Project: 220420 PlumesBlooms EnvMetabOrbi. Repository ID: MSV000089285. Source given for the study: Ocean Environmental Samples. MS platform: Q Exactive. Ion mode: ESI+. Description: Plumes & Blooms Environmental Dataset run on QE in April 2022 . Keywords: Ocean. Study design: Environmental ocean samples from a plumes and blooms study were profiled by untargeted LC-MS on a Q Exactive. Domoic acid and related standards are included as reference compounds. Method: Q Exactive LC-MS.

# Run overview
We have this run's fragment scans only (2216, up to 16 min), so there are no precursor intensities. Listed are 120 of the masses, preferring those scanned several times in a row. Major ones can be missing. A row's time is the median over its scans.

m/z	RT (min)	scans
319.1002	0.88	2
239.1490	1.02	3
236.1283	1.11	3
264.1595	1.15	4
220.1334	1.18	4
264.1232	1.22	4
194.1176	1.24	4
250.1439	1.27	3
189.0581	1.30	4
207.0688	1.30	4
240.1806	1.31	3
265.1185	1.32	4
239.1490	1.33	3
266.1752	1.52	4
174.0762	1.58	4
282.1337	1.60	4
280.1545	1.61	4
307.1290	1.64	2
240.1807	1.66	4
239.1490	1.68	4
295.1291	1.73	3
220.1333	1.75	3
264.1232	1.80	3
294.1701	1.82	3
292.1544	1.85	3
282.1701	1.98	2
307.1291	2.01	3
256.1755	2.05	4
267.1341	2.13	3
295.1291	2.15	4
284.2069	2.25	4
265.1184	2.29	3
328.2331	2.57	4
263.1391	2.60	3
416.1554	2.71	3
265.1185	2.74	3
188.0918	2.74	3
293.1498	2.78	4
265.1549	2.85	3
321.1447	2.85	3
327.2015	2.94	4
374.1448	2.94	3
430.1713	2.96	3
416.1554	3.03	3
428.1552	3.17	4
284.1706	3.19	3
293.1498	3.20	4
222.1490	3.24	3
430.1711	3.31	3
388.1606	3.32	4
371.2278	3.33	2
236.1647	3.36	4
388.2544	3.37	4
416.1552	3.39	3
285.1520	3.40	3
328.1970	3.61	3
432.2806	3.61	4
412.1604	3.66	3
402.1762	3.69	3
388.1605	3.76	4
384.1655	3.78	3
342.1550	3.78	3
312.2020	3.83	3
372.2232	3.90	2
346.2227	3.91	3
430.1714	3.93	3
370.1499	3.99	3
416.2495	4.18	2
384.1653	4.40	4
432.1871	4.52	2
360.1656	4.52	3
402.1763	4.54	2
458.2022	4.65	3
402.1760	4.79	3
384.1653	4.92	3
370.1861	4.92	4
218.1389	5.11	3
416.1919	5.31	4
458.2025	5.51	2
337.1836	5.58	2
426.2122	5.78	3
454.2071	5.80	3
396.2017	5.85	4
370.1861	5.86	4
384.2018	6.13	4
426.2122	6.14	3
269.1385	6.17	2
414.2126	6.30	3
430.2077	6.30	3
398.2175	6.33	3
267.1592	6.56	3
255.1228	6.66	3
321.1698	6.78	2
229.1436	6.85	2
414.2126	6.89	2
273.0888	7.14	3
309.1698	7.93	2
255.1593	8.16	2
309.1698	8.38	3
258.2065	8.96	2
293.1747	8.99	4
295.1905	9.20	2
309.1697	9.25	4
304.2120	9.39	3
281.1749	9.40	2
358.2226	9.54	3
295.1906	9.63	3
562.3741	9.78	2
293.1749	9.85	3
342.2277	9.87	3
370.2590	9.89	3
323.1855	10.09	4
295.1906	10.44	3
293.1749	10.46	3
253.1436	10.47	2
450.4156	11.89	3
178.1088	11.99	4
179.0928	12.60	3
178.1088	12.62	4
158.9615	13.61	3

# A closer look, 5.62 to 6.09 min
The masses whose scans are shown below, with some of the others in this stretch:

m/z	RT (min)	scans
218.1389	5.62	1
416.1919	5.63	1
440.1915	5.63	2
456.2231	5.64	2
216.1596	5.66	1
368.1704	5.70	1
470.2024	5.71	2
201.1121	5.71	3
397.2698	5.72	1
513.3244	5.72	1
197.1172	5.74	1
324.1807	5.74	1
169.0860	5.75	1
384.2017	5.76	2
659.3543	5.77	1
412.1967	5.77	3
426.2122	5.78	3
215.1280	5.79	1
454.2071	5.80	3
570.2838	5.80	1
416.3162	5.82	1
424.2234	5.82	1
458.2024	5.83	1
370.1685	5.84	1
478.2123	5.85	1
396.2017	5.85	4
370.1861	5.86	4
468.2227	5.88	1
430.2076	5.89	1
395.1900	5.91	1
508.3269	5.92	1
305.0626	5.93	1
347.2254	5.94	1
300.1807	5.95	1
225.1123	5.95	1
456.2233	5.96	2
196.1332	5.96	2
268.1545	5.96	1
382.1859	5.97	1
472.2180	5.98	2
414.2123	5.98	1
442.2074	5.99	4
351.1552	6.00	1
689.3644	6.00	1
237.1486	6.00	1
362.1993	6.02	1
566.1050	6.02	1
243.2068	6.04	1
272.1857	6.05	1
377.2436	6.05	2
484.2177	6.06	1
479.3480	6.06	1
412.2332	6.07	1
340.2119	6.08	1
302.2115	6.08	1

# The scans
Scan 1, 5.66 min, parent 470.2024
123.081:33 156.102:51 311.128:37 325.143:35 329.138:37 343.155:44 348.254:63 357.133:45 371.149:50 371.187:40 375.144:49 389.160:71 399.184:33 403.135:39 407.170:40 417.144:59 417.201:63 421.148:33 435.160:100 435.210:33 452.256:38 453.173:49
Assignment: Ion formula C22H32NO10+; adduct and structure open. (p = 1.00).
Peak assignments:
- 123.081 C8H11O+
- 156.102 C8H14NO2+
- 311.128 C19H19O4+
- 325.143 C20H21O4+
- 329.138 C19H21O5+
- 343.155 C20H23O5+
- 357.133 C20H21O6+
- 371.149 C21H23O6+
- 375.144 C20H23O7+
- 389.160 C21H25O7+
- 407.170 C21H27O8+ (loss of CH5NO2)
- 417.201 C19H31NO9+•

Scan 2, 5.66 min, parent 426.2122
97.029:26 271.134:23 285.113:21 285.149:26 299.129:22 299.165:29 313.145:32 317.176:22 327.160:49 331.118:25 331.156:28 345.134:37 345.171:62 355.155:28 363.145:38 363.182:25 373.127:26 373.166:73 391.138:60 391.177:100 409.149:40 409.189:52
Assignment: Ion C21H32NO8+, likely [M+NH4]+ of C21H28O8; structure open.

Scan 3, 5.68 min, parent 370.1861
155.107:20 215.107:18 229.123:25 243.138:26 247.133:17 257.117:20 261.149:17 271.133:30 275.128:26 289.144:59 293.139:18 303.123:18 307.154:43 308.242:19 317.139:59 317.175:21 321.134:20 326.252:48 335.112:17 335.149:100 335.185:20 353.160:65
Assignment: Ion C18H28NO7+, likely [M+NH4]+ of C18H24O7; structure open. (p = 0.97).
Peak assignments:
- 155.107 C9H15O2+
- 229.123 C15H17O2+
- 243.138 C16H19O2+
- 247.133 C15H19O3+ (loss of C3H9NO4)
- 257.117 C16H17O3+
- 261.149 C16H21O3+ (loss of C2H7NO4)
- 271.133 C17H19O3+
- 275.128 C16H19O4+
- 289.144 C17H21O4+
- 293.139 C16H21O5+ (loss of C2H7NO2)
- 303.123 C17H19O5+
- 307.154 C17H23O5+ (loss of CH5NO2)
- 317.139 C18H21O5+ (loss of 2 H2O + NH3)
- 321.134 C17H21O6+
- 335.149 C18H23O6+ (loss of H2O + NH3)
- 353.160 C18H25O7+ (loss of NH3)

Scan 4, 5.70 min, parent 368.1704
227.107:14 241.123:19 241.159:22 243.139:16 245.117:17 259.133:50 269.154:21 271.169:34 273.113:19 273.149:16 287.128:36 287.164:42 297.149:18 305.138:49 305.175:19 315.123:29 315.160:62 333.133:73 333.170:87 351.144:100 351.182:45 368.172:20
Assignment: Ion C18H26NO7+, likely [M+NH4]+ of C18H22O7; structure open. (p = 0.96).
Peak assignments:
- 227.107 C15H15O2+
- 241.123 C16H17O2+
- 241.159 C17H21O+ (loss of CH5NO6)
- 243.139 C16H19O2+ (loss of C2H7NO5)
- 245.117 C15H17O3+ (loss of C3H9NO4)
- 259.133 C16H19O3+ (loss of C2H7NO4)
- 273.113 C16H17O4+
- 273.149 C17H21O3+ (loss of CH5NO4)
- 287.128 C17H19O4+
- 305.138 C17H21O5+ (loss of CH5NO2)
- 315.123 C18H19O5+ (loss of 2 H2O + NH3)
- 333.133 C18H21O6+ (loss of H2O + NH3)
- 351.144 C18H23O7+ (loss of NH3)
- 368.172 precursor

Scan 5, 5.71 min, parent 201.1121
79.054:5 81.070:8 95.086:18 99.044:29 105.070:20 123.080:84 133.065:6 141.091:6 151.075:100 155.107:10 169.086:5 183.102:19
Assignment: Ion formula C10H17O4+; adduct and structure open. (p = 1.00).
Peak assignments:
- 79.054 C6H7+ (loss of C4H10O4)
- 81.070 C6H9+ (loss of C4H8O4)
- 95.086 C7H11+ (loss of C3H6O4)
- 99.044 C5H7O2+ (loss of C5H10O2)
- 105.070 C8H9+
- 123.080 C8H11O+ (loss of C2H6O3)
- 133.065 C9H9O+
- 141.091 C8H13O2+ (loss of C2H4O2)
- 151.075 C9H11O2+
- 155.107 C9H15O2+ (loss of CH2O2)
- 169.086 C9H13O3+ (loss of CH4O)
- 183.102 C10H15O3+ (loss of H2O)

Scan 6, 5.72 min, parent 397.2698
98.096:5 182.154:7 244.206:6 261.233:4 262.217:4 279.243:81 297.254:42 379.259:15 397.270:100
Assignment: Tentative composition C21H37N2O5+. (p = 0.57).
Peak assignments:
- 98.096 C6H12N+
- 182.154 C11H20NO+
- 244.206 C17H26N+ (loss of C4H11NO5)
- 261.233 C17H29N2+ (loss of C4H8O5)
- 262.217 C17H28NO+ (loss of C4H9NO4)
- 279.243 C17H31N2O+ (loss of C4H6O4)
- 297.254 C17H33N2O2+ (loss of C4H4O3)
- 379.259 C21H35N2O4+ (loss of H2O)
- 397.270 precursor

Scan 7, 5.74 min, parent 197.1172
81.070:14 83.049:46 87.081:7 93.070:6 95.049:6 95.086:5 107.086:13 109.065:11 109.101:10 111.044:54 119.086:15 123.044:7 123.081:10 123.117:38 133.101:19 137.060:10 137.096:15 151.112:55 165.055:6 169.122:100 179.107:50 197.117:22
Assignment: Ion formula C11H17O3+; adduct and structure open. (p = 0.99).
Peak assignments:
- 81.070 C6H9+ (loss of C5H8O3)
- 83.049 C5H7O+ (loss of C6H10O2)
- 87.081 C5H11O+ (loss of C6H6O2)
- 93.070 C7H9+ (loss of C4H8O3)
- 95.049 C6H7O+ (loss of C5H10O2)
- 95.086 C7H11+ (loss of C4H6O3)
- 107.086 C8H11+ (loss of C3H6O3)
- 109.065 C7H9O+ (loss of C4H8O2)
- 109.101 C8H13+ (loss of C3H4O3)
- 111.044 C6H7O2+ (loss of C5H10O)
- 119.086 C9H11+ (loss of C2H6O3)
- 123.044 C7H7O2+ (loss of C4H10O)
- 123.081 C8H11O+ (loss of C3H6O2)
- 123.117 C9H15+ (loss of C2H2O3)
- 133.101 C10H13+ (loss of CH2O2 + H2O)
- 137.060 C8H9O2+ (loss of C3H8O)
- 137.096 C9H13O+ (loss of C2H4O2)
- 151.112 C10H15O+ (loss of CH2O2)
- 169.122 C10H17O2+ (loss of CO)
- 179.107 C11H15O2+ (loss of H2O)
- 197.117 precursor

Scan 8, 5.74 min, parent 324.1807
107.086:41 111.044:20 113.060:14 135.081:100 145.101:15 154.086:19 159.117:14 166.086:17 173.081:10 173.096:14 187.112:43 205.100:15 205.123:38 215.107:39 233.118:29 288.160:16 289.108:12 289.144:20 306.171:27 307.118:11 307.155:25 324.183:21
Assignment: Ion formula C17H26NO5+; adduct and structure open. (p = 1.00).
Peak assignments:
- 107.086 C8H11+
- 111.044 C6H7O2+
- 113.060 C6H9O2+
- 135.081 C9H11O+ (loss of C8H15NO4)
- 145.101 C11H13+ (loss of C6H13NO5)
- 154.086 C8H12NO2+ (loss of C9H14O3)
- 159.117 C12H15+ (loss of C5H11NO5)
- 166.086 C9H12NO2+ (loss of C8H14O3)
- 173.081 C8H13O4+ (loss of C9H13NO)
- 173.096 C12H13O+ (loss of C5H13NO4)
- 187.112 C13H15O+ (loss of C4H11NO4)
- 205.123 C13H17O2+ (loss of C4H9NO3)
- 215.107 C14H15O2+
- 233.118 C14H17O3+ (loss of C3H9NO2)
- 288.160 C17H22NO3+ (loss of 2 H2O)
- 289.144 C17H21O4+ (loss of H2O + NH3)
- 307.155 C17H23O5+ (loss of NH3)
- 324.183 precursor

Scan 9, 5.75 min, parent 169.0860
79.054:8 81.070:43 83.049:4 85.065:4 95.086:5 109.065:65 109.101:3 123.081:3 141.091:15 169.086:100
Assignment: Ion formula C9H13O3+; adduct and structure open. (p = 1.00).
Peak assignments:
- 79.054 C6H7+ (loss of C3H6O3)
- 81.070 C6H9+ (loss of C3H4O3)
- 83.049 C5H7O+ (loss of C4H6O2)
- 85.065 C5H9O+ (loss of C4H4O2)
- 95.086 C7H11+ (loss of C2H2O3)
- 109.065 C7H9O+ (loss of C2H4O2)
- 123.081 C8H11O+ (loss of CH2O2)
- 141.091 C8H13O2+ (loss of CO)
- 169.086 precursor

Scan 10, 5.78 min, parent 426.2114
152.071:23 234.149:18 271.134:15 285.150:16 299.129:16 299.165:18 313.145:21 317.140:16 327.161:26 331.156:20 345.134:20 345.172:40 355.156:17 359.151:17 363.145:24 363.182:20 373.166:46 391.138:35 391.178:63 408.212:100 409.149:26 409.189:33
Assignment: Ion formula C21H32NO8+; adduct and structure open.

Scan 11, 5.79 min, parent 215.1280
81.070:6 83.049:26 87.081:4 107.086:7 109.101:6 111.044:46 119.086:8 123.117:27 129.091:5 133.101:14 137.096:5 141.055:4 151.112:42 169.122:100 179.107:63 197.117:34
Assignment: Ion C11H19O4+, likely [M+H]+ of C11H18O4; structure open. (p = 0.91).
Peak assignments:
- 81.070 C6H9+ (loss of C5H10O4)
- 83.049 C5H7O+ (loss of C6H12O3)
- 87.081 C5H11O+ (loss of C6H8O3)
- 107.086 C8H11+ (loss of C3H8O4)
- 109.101 C8H13+ (loss of C3H6O4)
- 111.044 C6H7O2+ (loss of C5H12O2)
- 119.086 C9H11+
- 123.117 C9H15+ (loss of C2H4O4)
- 129.091 C7H13O2+ (loss of C4H6O2)
- 133.101 C10H13+
- 137.096 C9H13O+ (loss of C2H6O3)
- 141.055 C7H9O3+ (loss of C4H10O)
- 151.112 C10H15O+ (loss of CH2O2 + H2O)
- 169.122 C10H17O2+ (loss of CH2O2)
- 179.107 C11H15O2+ (loss of 2 H2O)
- 197.117 C11H17O3+ (loss of H2O)

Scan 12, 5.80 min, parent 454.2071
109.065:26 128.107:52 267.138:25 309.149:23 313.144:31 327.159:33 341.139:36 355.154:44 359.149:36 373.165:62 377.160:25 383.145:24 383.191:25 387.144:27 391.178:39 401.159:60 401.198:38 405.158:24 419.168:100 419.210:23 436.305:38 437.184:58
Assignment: Ion formula C22H32NO9+; adduct and structure open. (p = 1.00).
Peak assignments:
- 109.065 C7H9O+
- 309.149 C20H21O3+
- 313.144 C19H21O4+
- 327.159 C20H23O4+
- 341.139 C20H21O5+
- 355.154 C21H23O5+
- 359.149 C20H23O6+
- 373.165 C21H25O6+
- 377.160 C20H25O7+ (loss of C2H7NO2)
- 387.144 C21H23O7+
- 401.159 C22H25O7+ (loss of 2 H2O + NH3)

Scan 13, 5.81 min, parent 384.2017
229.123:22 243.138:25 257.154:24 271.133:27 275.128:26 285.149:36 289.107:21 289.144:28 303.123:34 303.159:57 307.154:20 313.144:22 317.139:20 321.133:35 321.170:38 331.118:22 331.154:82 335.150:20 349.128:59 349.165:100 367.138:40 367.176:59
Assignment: Ion C19H30NO7+, likely [M+NH4]+ of C19H26O7; structure open. (p = 0.99).
Peak assignments:
- 243.138 C16H19O2+
- 257.154 C17H21O2+
- 271.133 C17H19O3+
- 275.128 C16H19O4+
- 285.149 C18H21O3+
- 289.107 C16H17O5+
- 289.144 C17H21O4+
- 303.123 C17H19O5+
- 303.159 C18H23O4+
- 307.154 C17H23O5+ (loss of C2H7NO2)
- 313.144 C19H21O4+
- 317.139 C18H21O5+
- 321.133 C17H21O6+
- 321.170 C18H25O5+ (loss of CH5NO2)
- 331.154 C19H23O5+ (loss of 2 H2O + NH3)
- 335.150 C18H23O6+
- 349.165 C19H25O6+ (loss of H2O + NH3)
- 367.176 C19H27O7+ (loss of NH3)

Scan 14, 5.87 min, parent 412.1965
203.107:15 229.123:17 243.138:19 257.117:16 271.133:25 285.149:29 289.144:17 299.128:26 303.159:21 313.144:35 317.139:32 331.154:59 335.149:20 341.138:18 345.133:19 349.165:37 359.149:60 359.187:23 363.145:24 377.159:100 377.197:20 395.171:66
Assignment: Ion C20H30NO8+, likely [M+NH4]+ of C20H26O8; structure open. (p = 0.98).
Peak assignments:
- 203.107 C13H15O2+
- 229.123 C15H17O2+ (loss of C5H13NO6)
- 243.138 C16H19O2+ (loss of C4H11NO6)
- 271.133 C17H19O3+
- 285.149 C18H21O3+
- 289.144 C17H21O4+ (loss of C3H9NO4)
- 299.128 C18H19O4+
- 303.159 C18H23O4+ (loss of C2H7NO4)
- 313.144 C19H21O4+
- 317.139 C18H21O5+
- 331.154 C19H23O5+
- 335.149 C18H23O6+ (loss of C2H7NO2)
- 341.138 C20H21O5+
- 345.133 C19H21O6+
- 349.165 C19H25O6+ (loss of CH5NO2)
- 359.149 C20H23O6+ (loss of 2 H2O + NH3)
- 363.145 C19H23O7+
- 377.159 C20H25O7+ (loss of H2O + NH3)
- 395.171 C20H27O8+ (loss of NH3)

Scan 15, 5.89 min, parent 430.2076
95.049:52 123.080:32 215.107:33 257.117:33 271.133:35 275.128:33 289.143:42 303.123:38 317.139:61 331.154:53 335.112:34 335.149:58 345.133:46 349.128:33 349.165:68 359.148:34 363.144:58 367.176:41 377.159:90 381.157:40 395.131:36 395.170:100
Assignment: Ion C20H32NO9+, likely [M+NH4]+ of C20H28O9; structure open. (p = 0.97).
Peak assignments:
- 95.049 C6H7O+
- 123.080 C8H11O+
- 215.107 C14H15O2+
- 271.133 C17H19O3+
- 289.143 C17H21O4+
- 303.123 C17H19O5+
- 317.139 C18H21O5+
- 331.154 C19H23O5+
- 335.112 C17H19O7+
- 335.149 C18H23O6+
- 345.133 C19H21O6+
- 349.128 C18H21O7+
- 349.165 C19H25O6+
- 359.148 C20H23O6+
- 363.144 C19H23O7+
- 367.176 C19H27O7+ (loss of CH5NO2)
- 377.159 C20H25O7+ (loss of 2 H2O + NH3)
- 395.170 C20H27O8+ (loss of H2O + NH3)

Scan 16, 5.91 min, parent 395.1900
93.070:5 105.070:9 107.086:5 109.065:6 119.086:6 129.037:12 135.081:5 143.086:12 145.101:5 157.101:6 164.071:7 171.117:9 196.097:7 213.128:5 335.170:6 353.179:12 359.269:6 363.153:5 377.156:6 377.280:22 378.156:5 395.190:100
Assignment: Neutral losses: C2H2O to 353.179, C2H4O2 to 335.170. Fragments with one fitting formula: 171.117 C13H15+, 157.101 C12H13+, 145.101 C11H13+, 143.086 C11H11+, 135.081 C9H11O+, 119.086 C9H11+, 109.065 C7H9O+, 107.086 C8H11+, 105.070 C8H9+, 93.070 C7H9+.

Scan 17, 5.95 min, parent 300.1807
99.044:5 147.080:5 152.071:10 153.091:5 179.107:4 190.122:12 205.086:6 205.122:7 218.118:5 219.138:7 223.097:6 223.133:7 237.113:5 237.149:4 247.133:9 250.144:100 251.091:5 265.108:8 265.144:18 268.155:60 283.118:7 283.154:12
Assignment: Ion formula C15H26NO5+; adduct and structure open. (p = 1.00).
Peak assignments:
- 99.044 C5H7O2+
- 147.080 C10H11O+
- 152.071 C8H10NO2+ (loss of C7H16O3)
- 153.091 C9H13O2+ (loss of C6H13NO3)
- 179.107 C11H15O2+ (loss of C4H11NO3)
- 190.122 C12H16NO+
- 205.086 C12H13O3+
- 205.122 C13H17O2+
- 218.118 C13H16NO2+
- 219.138 C14H19O2+
- 223.097 C12H15O4+
- 223.133 C13H19O3+ (loss of C2H7NO2)
- 237.113 C13H17O4+
- 237.149 C14H21O3+ (loss of CH5NO2)
- 247.133 C15H19O3+ (loss of 2 H2O + NH3)
- 250.144 C14H20NO3+
- 265.144 C15H21O4+ (loss of H2O + NH3)
- 268.155 C14H22NO4+ (loss of CH4O)
- 283.154 C15H23O5+ (loss of NH3)

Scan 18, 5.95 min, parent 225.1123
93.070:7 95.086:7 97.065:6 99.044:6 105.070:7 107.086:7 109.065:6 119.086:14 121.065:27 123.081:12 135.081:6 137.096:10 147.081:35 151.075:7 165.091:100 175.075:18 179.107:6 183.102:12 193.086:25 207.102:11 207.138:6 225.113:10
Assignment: Ion C12H17O4+, likely [M+H]+ of C12H16O4; structure open. (p = 0.90).
Peak assignments:
- 93.070 C7H9+ (loss of C5H8O4)
- 95.086 C7H11+ (loss of C5H6O4)
- 97.065 C6H9O+ (loss of C6H8O3)
- 99.044 C5H7O2+ (loss of C7H10O2)
- 105.070 C8H9+ (loss of C4H8O4)
- 107.086 C8H11+ (loss of C4H6O4)
- 109.065 C7H9O+ (loss of C5H8O3)
- 119.086 C9H11+ (loss of C3H6O4)
- 121.065 C8H9O+ (loss of C4H8O3)
- 123.081 C8H11O+ (loss of C4H6O3)
- 135.081 C9H11O+ (loss of C3H6O3)
- 137.096 C9H13O+ (loss of C3H4O3)
- 147.081 C10H11O+ (loss of C2H6O3)
- 151.075 C9H11O2+ (loss of C3H6O2)
- 165.091 C10H13O2+ (loss of C2H4O2)
- 175.075 C11H11O2+
- 179.107 C11H15O2+ (loss of CH2O2)
- 183.102 C10H15O3+ (loss of C2H2O)
- 193.086 C11H13O3+ (loss of CH4O)
- 207.102 C12H15O3+ (loss of H2O)
- 225.113 precursor

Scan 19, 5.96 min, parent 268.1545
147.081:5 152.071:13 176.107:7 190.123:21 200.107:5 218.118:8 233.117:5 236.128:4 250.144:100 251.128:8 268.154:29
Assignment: Ion formula C14H22NO4+; adduct and structure open. (p = 1.00).
Peak assignments:
- 147.081 C10H11O+ (loss of C4H11NO3)
- 152.071 C8H10NO2+ (loss of C6H12O2)
- 176.107 C11H14NO+ (loss of C3H8O3)
- 190.123 C12H16NO+ (loss of C2H6O3)
- 200.107 C13H14NO+
- 218.118 C13H16NO2+
- 233.117 C14H17O3+ (loss of H2O + NH3)
- 236.128 C13H18NO3+ (loss of CH4O)
- 250.144 C14H20NO3+ (loss of H2O)
- 251.128 C14H19O4+ (loss of NH3)
- 268.154 precursor

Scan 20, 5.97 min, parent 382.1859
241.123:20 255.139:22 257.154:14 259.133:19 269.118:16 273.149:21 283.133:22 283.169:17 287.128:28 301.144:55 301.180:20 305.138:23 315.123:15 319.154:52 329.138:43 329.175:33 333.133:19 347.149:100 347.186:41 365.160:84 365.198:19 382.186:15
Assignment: Ion C19H28NO7+, likely [M+NH4]+ of C19H24O7; structure open. (p = 0.96).
Peak assignments:
- 241.123 C16H17O2+
- 255.139 C17H19O2+
- 257.154 C17H21O2+ (loss of C2H7NO5)
- 259.133 C16H19O3+ (loss of C3H9NO4)
- 269.118 C17H17O3+
- 273.149 C17H21O3+ (loss of C2H7NO4)
- 283.133 C18H19O3+
- 287.128 C17H19O4+
- 301.144 C18H21O4+
- 305.138 C17H21O5+ (loss of C2H7NO2)
- 315.123 C18H19O5+
- 319.154 C18H23O5+ (loss of CH5NO2)
- 329.138 C19H21O5+ (loss of 2 H2O + NH3)
- 333.133 C18H21O6+
- 347.149 C19H23O6+ (loss of H2O + NH3)
- 365.160 C19H25O7+ (loss of NH3)
- 382.186 precursor

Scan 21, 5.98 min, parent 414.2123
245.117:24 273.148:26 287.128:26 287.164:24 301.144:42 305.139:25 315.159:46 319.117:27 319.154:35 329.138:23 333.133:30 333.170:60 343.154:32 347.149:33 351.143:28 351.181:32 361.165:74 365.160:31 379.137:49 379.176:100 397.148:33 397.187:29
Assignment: Ion C20H32NO8+, likely [M+NH4]+ of C20H28O8; structure open. (p = 0.94).
Peak assignments:
- 273.148 C17H21O3+
- 287.128 C17H19O4+
- 287.164 C18H23O3+
- 301.144 C18H21O4+
- 305.139 C17H21O5+
- 315.159 C19H23O4+
- 319.117 C17H19O6+
- 319.154 C18H23O5+
- 329.138 C19H21O5+
- 333.133 C18H21O6+
- 333.170 C19H25O5+
- 343.154 C20H23O5+
- 347.149 C19H23O6+
- 351.143 C18H23O7+
- 351.181 C19H27O6+ (loss of CH5NO2)
- 361.165 C20H25O6+ (loss of 2 H2O + NH3)
- 365.160 C19H25O7+
- 379.176 C20H27O7+ (loss of H2O + NH3)
- 397.187 C20H29O8+ (loss of NH3)

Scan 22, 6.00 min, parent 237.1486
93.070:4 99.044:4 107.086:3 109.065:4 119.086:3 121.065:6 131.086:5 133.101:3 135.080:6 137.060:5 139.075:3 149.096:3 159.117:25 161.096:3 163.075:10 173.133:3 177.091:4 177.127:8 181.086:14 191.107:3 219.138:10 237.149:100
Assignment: Ion formula C14H21O3+; adduct and structure open. (p = 1.00).
Peak assignments:
- 93.070 C7H9+ (loss of C7H12O3)
- 99.044 C5H7O2+ (loss of C9H14O)
- 107.086 C8H11+ (loss of C6H10O3)
- 109.065 C7H9O+ (loss of C7H12O2)
- 119.086 C9H11+ (loss of C5H10O3)
- 121.065 C8H9O+ (loss of C6H12O2)
- 131.086 C10H11+ (loss of C4H10O3)
- 133.101 C10H13+ (loss of C4H8O3)
- 135.080 C9H11O+ (loss of C5H10O2)
- 137.060 C8H9O2+ (loss of C6H12O)
- 139.075 C8H11O2+ (loss of C6H10O)
- 149.096 C10H13O+ (loss of C4H8O2)
- 159.117 C12H15+ (loss of C2H6O3)
- 161.096 C11H13O+ (loss of C3H8O2)
- 163.075 C10H11O2+ (loss of C4H10O)
- 173.133 C13H17+ (loss of CH2O2 + H2O)
- 177.091 C11H13O2+ (loss of C3H8O)
- 177.127 C12H17O+ (loss of C2H4O2)
- 181.086 C10H13O3+ (loss of C4H8)
- 191.107 C12H15O2+ (loss of C2H6O)
- 219.138 C14H19O2+ (loss of H2O)
- 237.149 precursor

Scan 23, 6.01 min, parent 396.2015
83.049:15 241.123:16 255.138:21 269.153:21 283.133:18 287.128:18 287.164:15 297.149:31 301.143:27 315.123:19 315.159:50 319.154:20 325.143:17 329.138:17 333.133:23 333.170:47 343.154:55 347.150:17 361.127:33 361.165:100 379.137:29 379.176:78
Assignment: Ion C20H30NO7+, likely [M+NH4]+ of C20H26O7; structure open. (p = 0.98).
Peak assignments:
- 83.049 C5H7O+
- 255.138 C17H19O2+
- 269.153 C18H21O2+
- 283.133 C18H19O3+
- 287.128 C17H19O4+
- 287.164 C18H23O3+ (loss of C2H7NO4)
- 297.149 C19H21O3+
- 301.143 C18H21O4+
- 315.123 C18H19O5+
- 315.159 C19H23O4+
- 319.154 C18H23O5+ (loss of C2H7NO2)
- 325.143 C20H21O4+
- 329.138 C19H21O5+
- 333.133 C18H21O6+
- 333.170 C19H25O5+ (loss of CH5NO2)
- 343.154 C20H23O5+ (loss of 2 H2O + NH3)
- 347.150 C19H23O6+
- 361.165 C20H25O6+ (loss of H2O + NH3)
- 379.176 C20H27O7+ (loss of NH3)

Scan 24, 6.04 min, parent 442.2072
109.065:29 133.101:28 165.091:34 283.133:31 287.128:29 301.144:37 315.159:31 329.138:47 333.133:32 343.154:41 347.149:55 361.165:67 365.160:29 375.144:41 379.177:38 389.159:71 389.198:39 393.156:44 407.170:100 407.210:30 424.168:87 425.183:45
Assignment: Ion C21H32NO9+, likely [M+NH4]+ of C21H28O9; structure open. (p = 0.94).
Peak assignments:
- 109.065 C7H9O+
- 133.101 C10H13+
- 165.091 C10H13O2+
- 283.133 C18H19O3+
- 301.144 C18H21O4+
- 315.159 C19H23O4+
- 329.138 C19H21O5+
- 333.133 C18H21O6+
- 343.154 C20H23O5+
- 347.149 C19H23O6+
- 361.165 C20H25O6+
- 365.160 C19H25O7+ (loss of C2H7NO2)
- 375.144 C20H23O7+
- 389.159 C21H25O7+ (loss of 2 H2O + NH3)
- 393.156 C20H25O8+
- 407.170 C21H27O8+ (loss of H2O + NH3)

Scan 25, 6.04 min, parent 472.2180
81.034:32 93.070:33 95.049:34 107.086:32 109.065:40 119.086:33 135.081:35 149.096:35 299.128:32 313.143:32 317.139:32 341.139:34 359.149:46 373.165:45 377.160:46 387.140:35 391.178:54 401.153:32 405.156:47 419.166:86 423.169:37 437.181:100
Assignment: Ion C22H34NO10+, likely [M+NH4]+ of C22H30O10; structure open. (p = 0.94).
Peak assignments:
- 81.034 C5H5O+
- 93.070 C7H9+
- 95.049 C6H7O+
- 107.086 C8H11+
- 109.065 C7H9O+
- 119.086 C9H11+
- 135.081 C9H11O+
- 149.096 C10H13O+
- 313.143 C19H21O4+
- 341.139 C20H21O5+
- 359.149 C20H23O6+
- 373.165 C21H25O6+
- 377.160 C20H25O7+
- 405.156 C21H25O8+
- 437.181 C22H29O9+ (loss of H2O + NH3)

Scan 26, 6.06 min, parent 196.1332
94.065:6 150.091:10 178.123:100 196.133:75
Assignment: Ion formula C11H18NO2+; adduct and structure open. (p = 1.00).
Peak assignments:
- 94.065 C6H8N+ (loss of C5H10O2)
- 150.091 C9H12NO+ (loss of C2H6O)
- 178.123 C11H16NO+ (loss of H2O)
- 196.133 precursor

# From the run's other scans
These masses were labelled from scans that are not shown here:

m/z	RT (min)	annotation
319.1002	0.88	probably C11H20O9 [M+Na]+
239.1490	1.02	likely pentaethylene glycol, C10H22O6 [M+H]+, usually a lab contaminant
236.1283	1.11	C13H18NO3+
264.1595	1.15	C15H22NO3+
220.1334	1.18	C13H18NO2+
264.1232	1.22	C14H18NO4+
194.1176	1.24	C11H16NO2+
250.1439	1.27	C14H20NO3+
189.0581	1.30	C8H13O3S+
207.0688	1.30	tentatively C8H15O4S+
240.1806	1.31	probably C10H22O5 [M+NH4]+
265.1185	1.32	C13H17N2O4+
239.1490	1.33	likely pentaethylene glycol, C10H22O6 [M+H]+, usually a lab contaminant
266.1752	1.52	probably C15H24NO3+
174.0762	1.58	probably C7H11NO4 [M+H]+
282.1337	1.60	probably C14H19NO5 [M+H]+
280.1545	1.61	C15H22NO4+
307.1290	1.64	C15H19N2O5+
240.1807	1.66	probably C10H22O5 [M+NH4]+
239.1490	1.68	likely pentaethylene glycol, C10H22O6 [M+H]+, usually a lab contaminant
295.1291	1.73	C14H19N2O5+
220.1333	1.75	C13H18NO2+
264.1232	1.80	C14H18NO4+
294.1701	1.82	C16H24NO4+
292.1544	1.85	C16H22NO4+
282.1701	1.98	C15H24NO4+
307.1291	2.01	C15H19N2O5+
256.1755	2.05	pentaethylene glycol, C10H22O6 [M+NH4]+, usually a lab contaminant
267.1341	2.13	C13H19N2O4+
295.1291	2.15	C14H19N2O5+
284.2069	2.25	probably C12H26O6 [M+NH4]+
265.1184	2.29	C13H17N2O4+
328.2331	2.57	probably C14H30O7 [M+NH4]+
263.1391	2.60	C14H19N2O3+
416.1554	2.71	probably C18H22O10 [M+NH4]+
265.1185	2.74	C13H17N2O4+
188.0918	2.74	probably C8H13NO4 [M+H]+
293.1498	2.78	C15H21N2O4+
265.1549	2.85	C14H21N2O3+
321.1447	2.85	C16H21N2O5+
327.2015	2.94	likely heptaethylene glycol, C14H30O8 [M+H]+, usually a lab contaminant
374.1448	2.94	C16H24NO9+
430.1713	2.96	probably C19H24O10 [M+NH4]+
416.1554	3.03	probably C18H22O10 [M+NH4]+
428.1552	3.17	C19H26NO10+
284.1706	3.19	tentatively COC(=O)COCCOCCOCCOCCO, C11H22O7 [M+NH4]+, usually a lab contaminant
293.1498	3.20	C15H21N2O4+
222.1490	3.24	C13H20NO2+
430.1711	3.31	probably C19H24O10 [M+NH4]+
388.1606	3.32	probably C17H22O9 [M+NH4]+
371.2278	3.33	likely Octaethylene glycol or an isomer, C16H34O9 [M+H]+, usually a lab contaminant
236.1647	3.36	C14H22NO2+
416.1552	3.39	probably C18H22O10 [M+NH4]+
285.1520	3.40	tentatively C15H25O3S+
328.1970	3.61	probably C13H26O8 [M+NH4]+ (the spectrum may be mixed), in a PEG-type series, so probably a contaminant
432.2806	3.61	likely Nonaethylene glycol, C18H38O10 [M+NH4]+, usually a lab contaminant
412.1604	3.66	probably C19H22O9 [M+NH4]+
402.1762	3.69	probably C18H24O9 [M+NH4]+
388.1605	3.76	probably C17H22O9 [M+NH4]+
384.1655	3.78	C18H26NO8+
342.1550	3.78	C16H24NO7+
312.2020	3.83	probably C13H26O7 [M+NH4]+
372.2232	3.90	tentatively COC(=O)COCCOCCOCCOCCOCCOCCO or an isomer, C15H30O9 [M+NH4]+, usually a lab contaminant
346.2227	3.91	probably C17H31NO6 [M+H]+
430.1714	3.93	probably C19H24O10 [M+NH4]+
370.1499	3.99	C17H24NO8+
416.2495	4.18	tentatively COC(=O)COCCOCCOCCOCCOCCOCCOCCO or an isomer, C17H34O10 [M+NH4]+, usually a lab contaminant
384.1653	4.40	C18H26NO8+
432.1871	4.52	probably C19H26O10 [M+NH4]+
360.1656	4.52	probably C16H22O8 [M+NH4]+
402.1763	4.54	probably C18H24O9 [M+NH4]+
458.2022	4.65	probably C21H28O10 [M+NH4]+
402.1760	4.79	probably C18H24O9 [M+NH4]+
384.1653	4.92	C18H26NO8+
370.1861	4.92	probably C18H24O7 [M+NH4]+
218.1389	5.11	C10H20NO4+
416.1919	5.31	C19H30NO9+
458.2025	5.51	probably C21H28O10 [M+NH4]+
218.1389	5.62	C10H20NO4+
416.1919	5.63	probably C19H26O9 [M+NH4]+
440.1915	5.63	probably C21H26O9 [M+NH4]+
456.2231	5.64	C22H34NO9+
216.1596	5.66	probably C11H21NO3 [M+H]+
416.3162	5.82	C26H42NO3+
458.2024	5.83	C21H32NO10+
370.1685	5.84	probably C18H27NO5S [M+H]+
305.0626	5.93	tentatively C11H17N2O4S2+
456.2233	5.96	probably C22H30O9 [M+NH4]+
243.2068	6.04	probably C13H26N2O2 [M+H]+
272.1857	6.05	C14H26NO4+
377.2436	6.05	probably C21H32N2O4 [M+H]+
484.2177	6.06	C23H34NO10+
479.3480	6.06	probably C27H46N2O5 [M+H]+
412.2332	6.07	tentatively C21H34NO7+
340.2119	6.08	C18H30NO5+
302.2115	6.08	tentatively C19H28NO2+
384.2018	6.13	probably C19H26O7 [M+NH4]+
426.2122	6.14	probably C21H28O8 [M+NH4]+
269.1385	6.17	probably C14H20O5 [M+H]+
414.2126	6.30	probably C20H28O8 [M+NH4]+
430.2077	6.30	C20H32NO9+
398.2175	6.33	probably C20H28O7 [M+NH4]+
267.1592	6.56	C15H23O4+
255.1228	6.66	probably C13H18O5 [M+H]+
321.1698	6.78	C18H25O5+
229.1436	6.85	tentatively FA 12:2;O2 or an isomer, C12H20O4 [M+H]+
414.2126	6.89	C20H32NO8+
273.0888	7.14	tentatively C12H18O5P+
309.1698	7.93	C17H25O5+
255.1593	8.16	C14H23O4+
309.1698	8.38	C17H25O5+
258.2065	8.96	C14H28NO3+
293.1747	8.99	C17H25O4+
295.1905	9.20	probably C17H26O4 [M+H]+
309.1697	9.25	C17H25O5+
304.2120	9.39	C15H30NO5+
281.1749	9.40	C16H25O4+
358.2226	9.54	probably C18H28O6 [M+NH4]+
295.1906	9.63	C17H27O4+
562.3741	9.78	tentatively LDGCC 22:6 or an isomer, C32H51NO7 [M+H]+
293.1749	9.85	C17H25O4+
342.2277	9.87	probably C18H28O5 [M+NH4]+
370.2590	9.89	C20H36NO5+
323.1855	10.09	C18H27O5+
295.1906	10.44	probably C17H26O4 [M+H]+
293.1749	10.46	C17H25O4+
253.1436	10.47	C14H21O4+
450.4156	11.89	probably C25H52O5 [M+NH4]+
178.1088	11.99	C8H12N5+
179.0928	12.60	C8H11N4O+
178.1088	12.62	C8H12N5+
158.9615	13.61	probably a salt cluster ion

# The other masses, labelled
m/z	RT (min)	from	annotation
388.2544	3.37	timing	probably [M+NH4]+ of the molecule that gives 371.2278 (likely Octaethylene glycol or an isomer), usually a lab contaminant
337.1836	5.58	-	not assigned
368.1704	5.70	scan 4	probably C18H22O7 [M+NH4]+
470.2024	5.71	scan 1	C22H32NO10+
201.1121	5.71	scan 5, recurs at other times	C10H17O4+ (perhaps background, or a peak's tail)
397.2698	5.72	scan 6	tentatively C21H37N2O5+
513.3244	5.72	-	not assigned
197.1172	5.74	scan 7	C11H17O3+
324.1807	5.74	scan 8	C17H26NO5+
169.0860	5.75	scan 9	C9H13O3+
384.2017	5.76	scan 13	probably C19H26O7 [M+NH4]+
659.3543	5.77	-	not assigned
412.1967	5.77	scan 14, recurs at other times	probably C20H26O8 [M+NH4]+ (perhaps background, or a peak's tail)
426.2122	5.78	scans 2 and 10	probably C21H28O8 [M+NH4]+
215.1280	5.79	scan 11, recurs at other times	probably C11H18O4 [M+H]+ (perhaps background, or a peak's tail)
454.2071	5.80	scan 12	C22H32NO9+
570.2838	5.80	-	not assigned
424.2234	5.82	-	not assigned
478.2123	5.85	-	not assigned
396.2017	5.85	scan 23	probably C20H26O7 [M+NH4]+
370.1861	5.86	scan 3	probably C18H24O7 [M+NH4]+
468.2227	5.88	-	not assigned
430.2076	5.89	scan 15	probably C20H28O9 [M+NH4]+
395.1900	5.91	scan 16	not assigned
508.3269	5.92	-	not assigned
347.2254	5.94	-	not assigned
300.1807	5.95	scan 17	C15H26NO5+
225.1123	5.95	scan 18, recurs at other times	probably C12H16O4 [M+H]+ (perhaps background, or a peak's tail)
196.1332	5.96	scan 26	C11H18NO2+
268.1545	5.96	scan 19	C14H22NO4+
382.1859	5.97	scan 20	probably C19H24O7 [M+NH4]+
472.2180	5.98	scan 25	probably C22H30O10 [M+NH4]+
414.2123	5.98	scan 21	probably C20H28O8 [M+NH4]+
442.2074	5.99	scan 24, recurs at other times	probably C21H28O9 [M+NH4]+ (perhaps background, or a peak's tail)
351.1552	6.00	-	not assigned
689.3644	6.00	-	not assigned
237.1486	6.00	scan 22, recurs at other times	C14H21O3+ (perhaps background, or a peak's tail)
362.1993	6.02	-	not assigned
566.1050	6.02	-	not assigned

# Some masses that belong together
- At 3.33 min, 2 masses probably come from one molecule, likely Octaethylene glycol or an isomer (C16H34O9), usually a lab contaminant: 371.2278 [M+H]+ and 388.2544 [M+NH4]+.